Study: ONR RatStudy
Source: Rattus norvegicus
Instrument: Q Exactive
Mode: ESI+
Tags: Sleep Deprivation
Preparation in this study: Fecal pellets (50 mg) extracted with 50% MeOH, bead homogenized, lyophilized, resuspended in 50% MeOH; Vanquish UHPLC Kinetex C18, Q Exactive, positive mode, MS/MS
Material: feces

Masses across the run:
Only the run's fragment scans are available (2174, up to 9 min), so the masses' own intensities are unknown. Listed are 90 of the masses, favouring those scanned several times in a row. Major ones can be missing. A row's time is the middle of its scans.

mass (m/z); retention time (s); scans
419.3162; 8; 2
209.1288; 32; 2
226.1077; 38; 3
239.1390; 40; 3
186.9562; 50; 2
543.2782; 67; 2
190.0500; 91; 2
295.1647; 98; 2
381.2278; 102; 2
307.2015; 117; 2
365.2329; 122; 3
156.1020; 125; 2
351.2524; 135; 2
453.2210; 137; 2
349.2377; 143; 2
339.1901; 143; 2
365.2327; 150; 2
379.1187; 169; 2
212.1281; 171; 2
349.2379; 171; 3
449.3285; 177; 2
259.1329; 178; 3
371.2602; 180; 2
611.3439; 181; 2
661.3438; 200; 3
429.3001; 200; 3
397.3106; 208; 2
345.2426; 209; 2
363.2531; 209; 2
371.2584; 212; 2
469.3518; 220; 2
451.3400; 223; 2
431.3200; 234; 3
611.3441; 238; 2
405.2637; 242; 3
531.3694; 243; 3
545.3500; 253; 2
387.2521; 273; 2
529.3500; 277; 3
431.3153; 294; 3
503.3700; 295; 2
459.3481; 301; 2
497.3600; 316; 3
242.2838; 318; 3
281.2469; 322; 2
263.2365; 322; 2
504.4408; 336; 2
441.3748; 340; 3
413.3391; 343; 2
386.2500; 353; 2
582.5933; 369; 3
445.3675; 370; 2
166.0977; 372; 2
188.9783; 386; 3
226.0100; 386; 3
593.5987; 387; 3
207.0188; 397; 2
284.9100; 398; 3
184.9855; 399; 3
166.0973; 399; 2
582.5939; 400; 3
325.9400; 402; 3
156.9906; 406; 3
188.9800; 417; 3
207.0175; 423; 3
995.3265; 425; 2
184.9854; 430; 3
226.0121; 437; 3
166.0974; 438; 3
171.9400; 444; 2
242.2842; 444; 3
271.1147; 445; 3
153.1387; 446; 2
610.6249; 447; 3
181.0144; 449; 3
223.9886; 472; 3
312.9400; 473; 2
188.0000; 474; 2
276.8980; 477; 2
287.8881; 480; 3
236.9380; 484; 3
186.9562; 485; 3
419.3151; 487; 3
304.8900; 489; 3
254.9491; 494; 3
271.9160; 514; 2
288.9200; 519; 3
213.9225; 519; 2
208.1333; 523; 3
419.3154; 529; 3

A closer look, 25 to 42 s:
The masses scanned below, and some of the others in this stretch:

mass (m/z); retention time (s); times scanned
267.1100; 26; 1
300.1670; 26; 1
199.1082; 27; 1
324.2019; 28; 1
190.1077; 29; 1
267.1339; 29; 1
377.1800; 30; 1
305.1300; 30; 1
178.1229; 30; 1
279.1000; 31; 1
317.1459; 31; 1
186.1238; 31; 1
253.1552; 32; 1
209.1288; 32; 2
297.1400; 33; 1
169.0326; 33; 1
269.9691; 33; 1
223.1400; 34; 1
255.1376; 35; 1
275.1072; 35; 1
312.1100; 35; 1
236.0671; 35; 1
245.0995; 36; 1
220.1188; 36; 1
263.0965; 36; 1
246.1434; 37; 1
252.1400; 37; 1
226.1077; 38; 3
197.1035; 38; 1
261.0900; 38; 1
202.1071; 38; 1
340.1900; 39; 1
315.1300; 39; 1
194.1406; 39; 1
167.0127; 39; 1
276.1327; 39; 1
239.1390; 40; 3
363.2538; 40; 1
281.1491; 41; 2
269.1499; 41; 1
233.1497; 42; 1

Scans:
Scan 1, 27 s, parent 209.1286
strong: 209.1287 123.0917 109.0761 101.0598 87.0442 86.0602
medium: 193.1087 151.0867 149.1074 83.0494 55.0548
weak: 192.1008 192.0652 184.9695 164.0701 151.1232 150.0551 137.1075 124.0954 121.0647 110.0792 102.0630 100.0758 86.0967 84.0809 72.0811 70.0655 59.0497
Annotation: Composition C11H17N2O2+; not identified further. (p = 0.97).
Peaks: m/z 55.0548 C4H7+ | m/z 59.0497 C3H7O+ | m/z 70.0655 C4H8N+ | m/z 72.0811 C4H10N+ | m/z 83.0494 C5H7O+ | m/z 84.0809 C5H10N+ | m/z 86.0602 C4H8NO+ | m/z 86.0967 C5H12N+ | m/z 87.0442 C4H7O2+ | m/z 100.0758 C5H10NO+ | m/z 101.0598 C5H9O2+ | m/z 109.0761 C6H9N2+ | m/z 121.0647 C8H9O+ (loss of C3H8N2O) | m/z 123.0917 C7H11N2+ (loss of C4H6O2) | m/z 137.1075 C8H13N2+ (loss of C3H4O2) | m/z 149.1074 C9H13N2+ (loss of C2H4O2) | m/z 150.0551 C8H8NO2+ (loss of C3H9N) | m/z 151.0867 C8H11N2O+ (loss of C3H6O) | m/z 151.1232 C9H15N2+ (loss of C2H2O2) | m/z 164.0701 C9H10NO2+ (loss of C2H7N) | m/z 192.1008 C11H14NO2+ (loss of NH3) | m/z 209.1287 precursor

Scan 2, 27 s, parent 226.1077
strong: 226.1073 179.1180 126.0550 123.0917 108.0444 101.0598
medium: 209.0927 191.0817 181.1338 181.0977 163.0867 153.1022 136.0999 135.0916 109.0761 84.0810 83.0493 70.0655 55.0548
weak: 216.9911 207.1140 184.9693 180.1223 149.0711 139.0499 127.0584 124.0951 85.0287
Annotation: C11H16NO4+; most likely C11H15NO4 as [M+H]+. No structure assigned. (p = 0.77).
Candidates for C11H15NO4 [M+H]+, with the chance of each: 5-(3-hydroxy-2-methyl-4-oxo-1-pyridinyl)pentanoic acid, Cc1c(O)c(=O)ccn1CCCCC(=O)O 24% | something else 76%
Peaks: m/z 55.0548 C4H7+ | m/z 70.0655 C4H8N+ | m/z 83.0493 C5H7O+ | m/z 84.0810 C5H10N+ | m/z 85.0287 C4H5O2+ | m/z 101.0598 C5H9O2+ | m/z 108.0444 C6H6NO+ | m/z 126.0550 C6H8NO2+ | m/z 226.1073 precursor

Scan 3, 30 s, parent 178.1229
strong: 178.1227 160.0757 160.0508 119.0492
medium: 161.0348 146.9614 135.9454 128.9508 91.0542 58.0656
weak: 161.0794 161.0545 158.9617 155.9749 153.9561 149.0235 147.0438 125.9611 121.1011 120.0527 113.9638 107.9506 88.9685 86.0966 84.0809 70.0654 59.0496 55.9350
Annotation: Best ion formula, uncertain: C11H16NO+.

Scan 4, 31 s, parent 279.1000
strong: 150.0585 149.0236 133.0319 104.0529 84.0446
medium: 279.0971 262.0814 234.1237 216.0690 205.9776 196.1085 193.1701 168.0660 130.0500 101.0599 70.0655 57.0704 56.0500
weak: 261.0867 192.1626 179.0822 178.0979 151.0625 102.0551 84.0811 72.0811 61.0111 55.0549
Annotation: C10H18N2O5S, [M+H]+: gamma-Glutamylmethionine or an isomer (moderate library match). CSCCC(NC(=O)CCC(N)C(=O)O)C(=O)O.
Peaks: m/z 56.0500 C3H6N+ | m/z 61.0111 C2H5S+ | m/z 84.0446 C4H6NO+ | m/z 102.0551 C4H8NO2+ | m/z 104.0529 C4H10NS+ | m/z 130.0500 C5H8NO3+ | m/z 133.0319 C5H9O2S+ | m/z 150.0585 C5H12NO2S+ | m/z 168.0660 C8H10NO3+ | m/z 216.0690 C9H14NO3S+ (loss of CH5NO2)

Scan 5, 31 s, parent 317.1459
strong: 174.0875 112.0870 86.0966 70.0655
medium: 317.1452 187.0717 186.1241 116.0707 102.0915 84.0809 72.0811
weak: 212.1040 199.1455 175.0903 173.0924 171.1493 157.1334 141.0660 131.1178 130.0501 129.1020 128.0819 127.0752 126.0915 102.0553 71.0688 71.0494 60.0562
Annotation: Fragments with one fitting formula: 116.0707 C5H10NO2+, 86.0966 C5H12N+, 84.0809 C5H10N+, 72.0811 C4H10N+, 70.0655 C4H8N+. Tentative formulas, best first: C12H21N4O6+ 0.10.

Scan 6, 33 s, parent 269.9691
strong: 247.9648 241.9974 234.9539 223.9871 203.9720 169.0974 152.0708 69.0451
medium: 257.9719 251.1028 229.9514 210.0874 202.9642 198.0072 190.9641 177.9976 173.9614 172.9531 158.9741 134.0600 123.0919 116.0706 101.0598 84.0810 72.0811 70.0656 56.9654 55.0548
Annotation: Likely metal adduct ion. (p = 0.52)

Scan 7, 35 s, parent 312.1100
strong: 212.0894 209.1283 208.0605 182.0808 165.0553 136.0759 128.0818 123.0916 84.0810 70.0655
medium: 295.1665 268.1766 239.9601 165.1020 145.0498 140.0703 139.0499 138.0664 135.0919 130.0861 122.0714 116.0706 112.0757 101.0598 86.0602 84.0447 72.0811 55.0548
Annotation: Fragments with one fitting formula: 123.0916 C7H11N2+, 116.0706 C5H10NO2+, 86.0602 C4H8NO+, 84.0810 C5H10N+, 84.0447 C4H6NO+, 72.0811 C4H10N+, 70.0655 C4H8N+, 55.0548 C4H7+.

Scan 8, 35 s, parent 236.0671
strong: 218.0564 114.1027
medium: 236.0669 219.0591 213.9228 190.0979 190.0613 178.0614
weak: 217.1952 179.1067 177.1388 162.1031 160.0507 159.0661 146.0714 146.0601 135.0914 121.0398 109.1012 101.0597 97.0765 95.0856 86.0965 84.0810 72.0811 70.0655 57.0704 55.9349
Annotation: C10H10N3O4+; most likely C10H9N3O4 as [M+H]+. No structure assigned. (p = 0.91).
Peaks: m/z 178.0614 C8H8N3O2+ (loss of C2H2O2) | m/z 190.0613 C9H8N3O2+ (loss of CH2O2) | m/z 218.0564 C10H8N3O3+ (loss of H2O) | m/z 236.0669 precursor

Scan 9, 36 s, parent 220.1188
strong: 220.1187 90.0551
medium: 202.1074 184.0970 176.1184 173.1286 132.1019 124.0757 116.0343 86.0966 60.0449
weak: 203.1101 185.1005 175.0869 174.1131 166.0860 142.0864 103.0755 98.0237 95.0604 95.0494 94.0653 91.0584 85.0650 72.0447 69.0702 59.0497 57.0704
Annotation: Tentative: pantothenic acid (C9H17NO5, [M+H]+), CC(C)(CO)C(O)C(=O)NCCC(=O)O, or a close isomer.
Peaks: m/z 57.0704 C4H9+ | m/z 59.0497 C3H7O+ | m/z 69.0702 C5H9+ | m/z 72.0447 C3H6NO+ | m/z 85.0650 C5H9O+ | m/z 86.0966 C5H12N+ | m/z 90.0551 C3H8NO2+ | m/z 95.0494 C6H7O+ | m/z 98.0237 C4H4NO2+ | m/z 103.0755 C5H11O2+ | m/z 116.0343 C4H6NO3+ | m/z 124.0757 C7H10NO+ | m/z 142.0864 C7H12NO2+ (loss of C2H6O3) | m/z 166.0860 C9H12NO2+ (loss of 3 H2O) | m/z 174.1131 C8H16NO3+ (loss of CH2O2) | m/z 184.0970 C9H14NO3+ (loss of 2 H2O) | m/z 202.1074 C9H16NO4+ (loss of H2O) | m/z 220.1187 precursor

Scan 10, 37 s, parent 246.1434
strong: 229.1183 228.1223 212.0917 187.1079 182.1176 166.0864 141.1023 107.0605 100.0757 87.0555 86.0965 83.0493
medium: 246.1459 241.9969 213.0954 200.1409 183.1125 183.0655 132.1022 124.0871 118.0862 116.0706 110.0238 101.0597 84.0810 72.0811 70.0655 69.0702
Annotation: C10H20N3O4+; most likely C10H19N3O4 as [M+H]+. No structure assigned. (p = 0.97). Likely class: Carboxylic acids and derivatives.
Candidates for C10H19N3O4 [M+H]+, with the chance of each: Asparaginyl-Isoleucine, CCC(C)C(NC(=O)C(N)CC(N)=O)C(=O)O 11% | Asn-Leu, CC(C)CC(NC(=O)C(N)CC(N)=O)C(=O)O 5% | something else 84%
Peaks: m/z 69.0702 C5H9+ | m/z 70.0655 C4H8N+ | m/z 72.0811 C4H10N+ | m/z 83.0493 C5H7O+ | m/z 84.0810 C5H10N+ | m/z 86.0965 C5H12N+ | m/z 87.0555 C3H7N2O+ | m/z 100.0757 C5H10NO+ | m/z 101.0597 C5H9O2+ | m/z 107.0605 C6H7N2+ | m/z 110.0238 C5H4NO2+ | m/z 116.0706 C5H10NO2+ | m/z 118.0862 C5H12NO2+ | m/z 124.0871 C6H10N3+ | m/z 132.1022 C6H14NO2+ | m/z 141.1023 C7H13N2O+ | m/z 166.0864 C9H12NO2+ | m/z 183.1125 C9H15N2O2+ (loss of CH5NO2) | m/z 187.1079 C8H15N2O3+ (loss of C2H5NO) | m/z 200.1409 C9H18N3O2+ (loss of CH2O2) | m/z 229.1183 C10H17N2O4+ (loss of NH3) | m/z 246.1459 precursor

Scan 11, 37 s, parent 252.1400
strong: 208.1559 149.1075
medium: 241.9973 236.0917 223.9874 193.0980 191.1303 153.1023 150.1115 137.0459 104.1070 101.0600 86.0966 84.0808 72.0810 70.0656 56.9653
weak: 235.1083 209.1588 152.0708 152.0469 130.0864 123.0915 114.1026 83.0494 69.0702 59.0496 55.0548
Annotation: Fragments with one fitting formula: 86.0966 C5H12N+, 84.0808 C5H10N+, 72.0810 C4H10N+, 70.0656 C4H8N+, 55.0548 C4H7+.

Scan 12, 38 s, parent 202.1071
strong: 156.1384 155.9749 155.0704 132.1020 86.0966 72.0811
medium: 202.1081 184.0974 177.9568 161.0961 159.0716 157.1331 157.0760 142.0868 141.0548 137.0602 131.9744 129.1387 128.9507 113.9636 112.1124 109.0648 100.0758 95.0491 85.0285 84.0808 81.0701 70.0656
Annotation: Composition C9H16NO4+; not identified further. (p = 0.91).
Peaks: m/z 70.0656 C4H8N+ | m/z 72.0811 C4H10N+ | m/z 81.0701 C6H9+ | m/z 84.0808 C5H10N+ | m/z 85.0285 C4H5O2+ | m/z 86.0966 C5H12N+ | m/z 95.0491 C6H7O+ | m/z 100.0758 C5H10NO+ | m/z 109.0648 C7H9O+ (loss of C2H7NO3) | m/z 112.1124 C7H14N+ (loss of C2H2O4) | m/z 132.1020 C6H14NO2+ (loss of C3H2O2) | m/z 137.0602 C8H9O2+ | m/z 141.0548 C7H9O3+ (loss of C2H7NO) | m/z 142.0868 C7H12NO2+ (loss of C2H4O2) | m/z 155.0704 C8H11O3+ (loss of CH5NO) | m/z 184.0974 C9H14NO3+ (loss of H2O) | m/z 202.1081 precursor

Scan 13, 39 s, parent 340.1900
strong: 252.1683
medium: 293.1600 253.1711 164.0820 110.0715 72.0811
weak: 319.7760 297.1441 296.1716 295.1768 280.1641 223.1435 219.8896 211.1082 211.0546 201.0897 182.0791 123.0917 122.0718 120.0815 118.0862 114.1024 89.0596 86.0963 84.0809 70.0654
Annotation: Fragments with one fitting formula: 84.0809 C5H10N+, 72.0811 C4H10N+.

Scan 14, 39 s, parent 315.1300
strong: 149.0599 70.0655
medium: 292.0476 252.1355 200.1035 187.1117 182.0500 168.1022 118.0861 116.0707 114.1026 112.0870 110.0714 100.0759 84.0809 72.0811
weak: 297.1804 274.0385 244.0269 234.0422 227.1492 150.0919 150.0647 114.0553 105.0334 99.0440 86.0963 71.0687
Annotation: Fragments with one fitting formula: 118.0861 C5H12NO2+, 116.0707 C5H10NO2+, 84.0809 C5H10N+, 72.0811 C4H10N+, 70.0655 C4H8N+.

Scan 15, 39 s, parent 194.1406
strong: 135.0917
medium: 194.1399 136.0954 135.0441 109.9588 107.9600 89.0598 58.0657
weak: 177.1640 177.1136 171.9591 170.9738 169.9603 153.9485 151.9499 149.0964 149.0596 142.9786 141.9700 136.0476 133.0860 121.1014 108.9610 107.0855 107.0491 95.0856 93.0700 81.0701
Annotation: Best ion formula, uncertain: C9H16N5+. The call may need more than this one scan. (p = 0.70).
Peaks: m/z 58.0657 C3H8N+ | m/z 135.0917 C8H11N2+ (loss of CH5N3) | m/z 194.1399 precursor

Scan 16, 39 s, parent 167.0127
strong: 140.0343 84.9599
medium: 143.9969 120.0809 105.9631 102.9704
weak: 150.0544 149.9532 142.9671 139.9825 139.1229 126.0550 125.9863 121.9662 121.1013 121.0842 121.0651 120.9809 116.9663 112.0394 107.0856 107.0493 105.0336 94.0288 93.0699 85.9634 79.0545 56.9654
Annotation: Probably not a sample metabolite as such: calcium adduct ion, CaC5H7N2O2+. (p = 0.86)

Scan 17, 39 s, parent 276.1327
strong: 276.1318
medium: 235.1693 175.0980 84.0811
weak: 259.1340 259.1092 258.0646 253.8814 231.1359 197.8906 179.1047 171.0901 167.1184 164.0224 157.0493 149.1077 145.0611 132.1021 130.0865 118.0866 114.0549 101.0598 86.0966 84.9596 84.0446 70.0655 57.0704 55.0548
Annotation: Best ion formula, uncertain: C12H19N3NaO3+. Another ion of the same compound would help confirm this. (p = 0.61).
Peaks: m/z 55.0548 C4H7+ | m/z 57.0704 C4H9+ | m/z 70.0655 C4H8N+ | m/z 84.0446 C4H6NO+ | m/z 84.0811 C5H10N+ | m/z 86.0966 C5H12N+ | m/z 101.0598 C5H9O2+ | m/z 114.0549 C5H8NO2+ | m/z 118.0866 C5H12NO2+ | m/z 130.0865 C6H12NO2+ | m/z 132.1021 C6H14NO2+ | m/z 149.1077 C9H13N2+ | m/z 167.1184 C9H15N2O+ | m/z 171.0901 C9H12N2Na+ | m/z 179.1047 C9H16NaO2+ (loss of C3H3N3O) | m/z 276.1318 precursor

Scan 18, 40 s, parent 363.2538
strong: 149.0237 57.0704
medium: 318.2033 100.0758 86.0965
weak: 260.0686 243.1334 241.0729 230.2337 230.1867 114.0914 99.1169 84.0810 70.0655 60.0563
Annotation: Fragments with one fitting formula: 86.0965 C5H12N+, 57.0704 C4H9+.

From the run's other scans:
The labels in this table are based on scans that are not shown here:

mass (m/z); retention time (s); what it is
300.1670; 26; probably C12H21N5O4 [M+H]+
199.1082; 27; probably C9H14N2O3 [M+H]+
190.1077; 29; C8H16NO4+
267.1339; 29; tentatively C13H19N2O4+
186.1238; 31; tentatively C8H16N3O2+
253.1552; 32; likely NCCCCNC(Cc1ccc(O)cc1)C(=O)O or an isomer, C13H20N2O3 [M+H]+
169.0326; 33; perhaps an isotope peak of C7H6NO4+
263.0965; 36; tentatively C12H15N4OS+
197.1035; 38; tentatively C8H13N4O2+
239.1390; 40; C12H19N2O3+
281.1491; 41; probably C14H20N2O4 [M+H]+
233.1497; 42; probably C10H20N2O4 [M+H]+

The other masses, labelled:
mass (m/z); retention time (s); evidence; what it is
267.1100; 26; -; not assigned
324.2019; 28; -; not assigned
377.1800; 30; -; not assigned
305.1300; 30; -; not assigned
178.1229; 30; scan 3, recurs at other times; tentatively C11H16NO+ (perhaps background, or a peak's tail)
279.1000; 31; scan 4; tentatively gamma-Glutamylmethionine or an isomer, C10H18N2O5S [M+H]+
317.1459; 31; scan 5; not assigned
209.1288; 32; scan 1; C11H17N2O2+
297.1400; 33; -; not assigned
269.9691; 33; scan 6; probably a metal adduct ion
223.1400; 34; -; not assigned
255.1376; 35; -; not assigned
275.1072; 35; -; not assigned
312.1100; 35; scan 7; not assigned
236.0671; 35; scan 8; probably C10H9N3O4 [M+H]+
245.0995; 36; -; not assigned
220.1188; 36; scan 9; tentatively pantothenic acid or an isomer, C9H17NO5 [M+H]+
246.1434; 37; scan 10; probably C10H19N3O4 [M+H]+
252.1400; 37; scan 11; not assigned
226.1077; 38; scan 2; probably C11H15NO4 [M+H]+
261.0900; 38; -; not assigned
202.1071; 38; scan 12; C9H16NO4+
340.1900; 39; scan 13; not assigned
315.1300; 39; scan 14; not assigned
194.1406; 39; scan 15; tentatively C9H16N5+
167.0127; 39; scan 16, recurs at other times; probably a calcium adduct ion (perhaps background, or a peak's tail)
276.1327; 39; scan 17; tentatively C12H19N3NaO3+
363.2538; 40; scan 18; not assigned
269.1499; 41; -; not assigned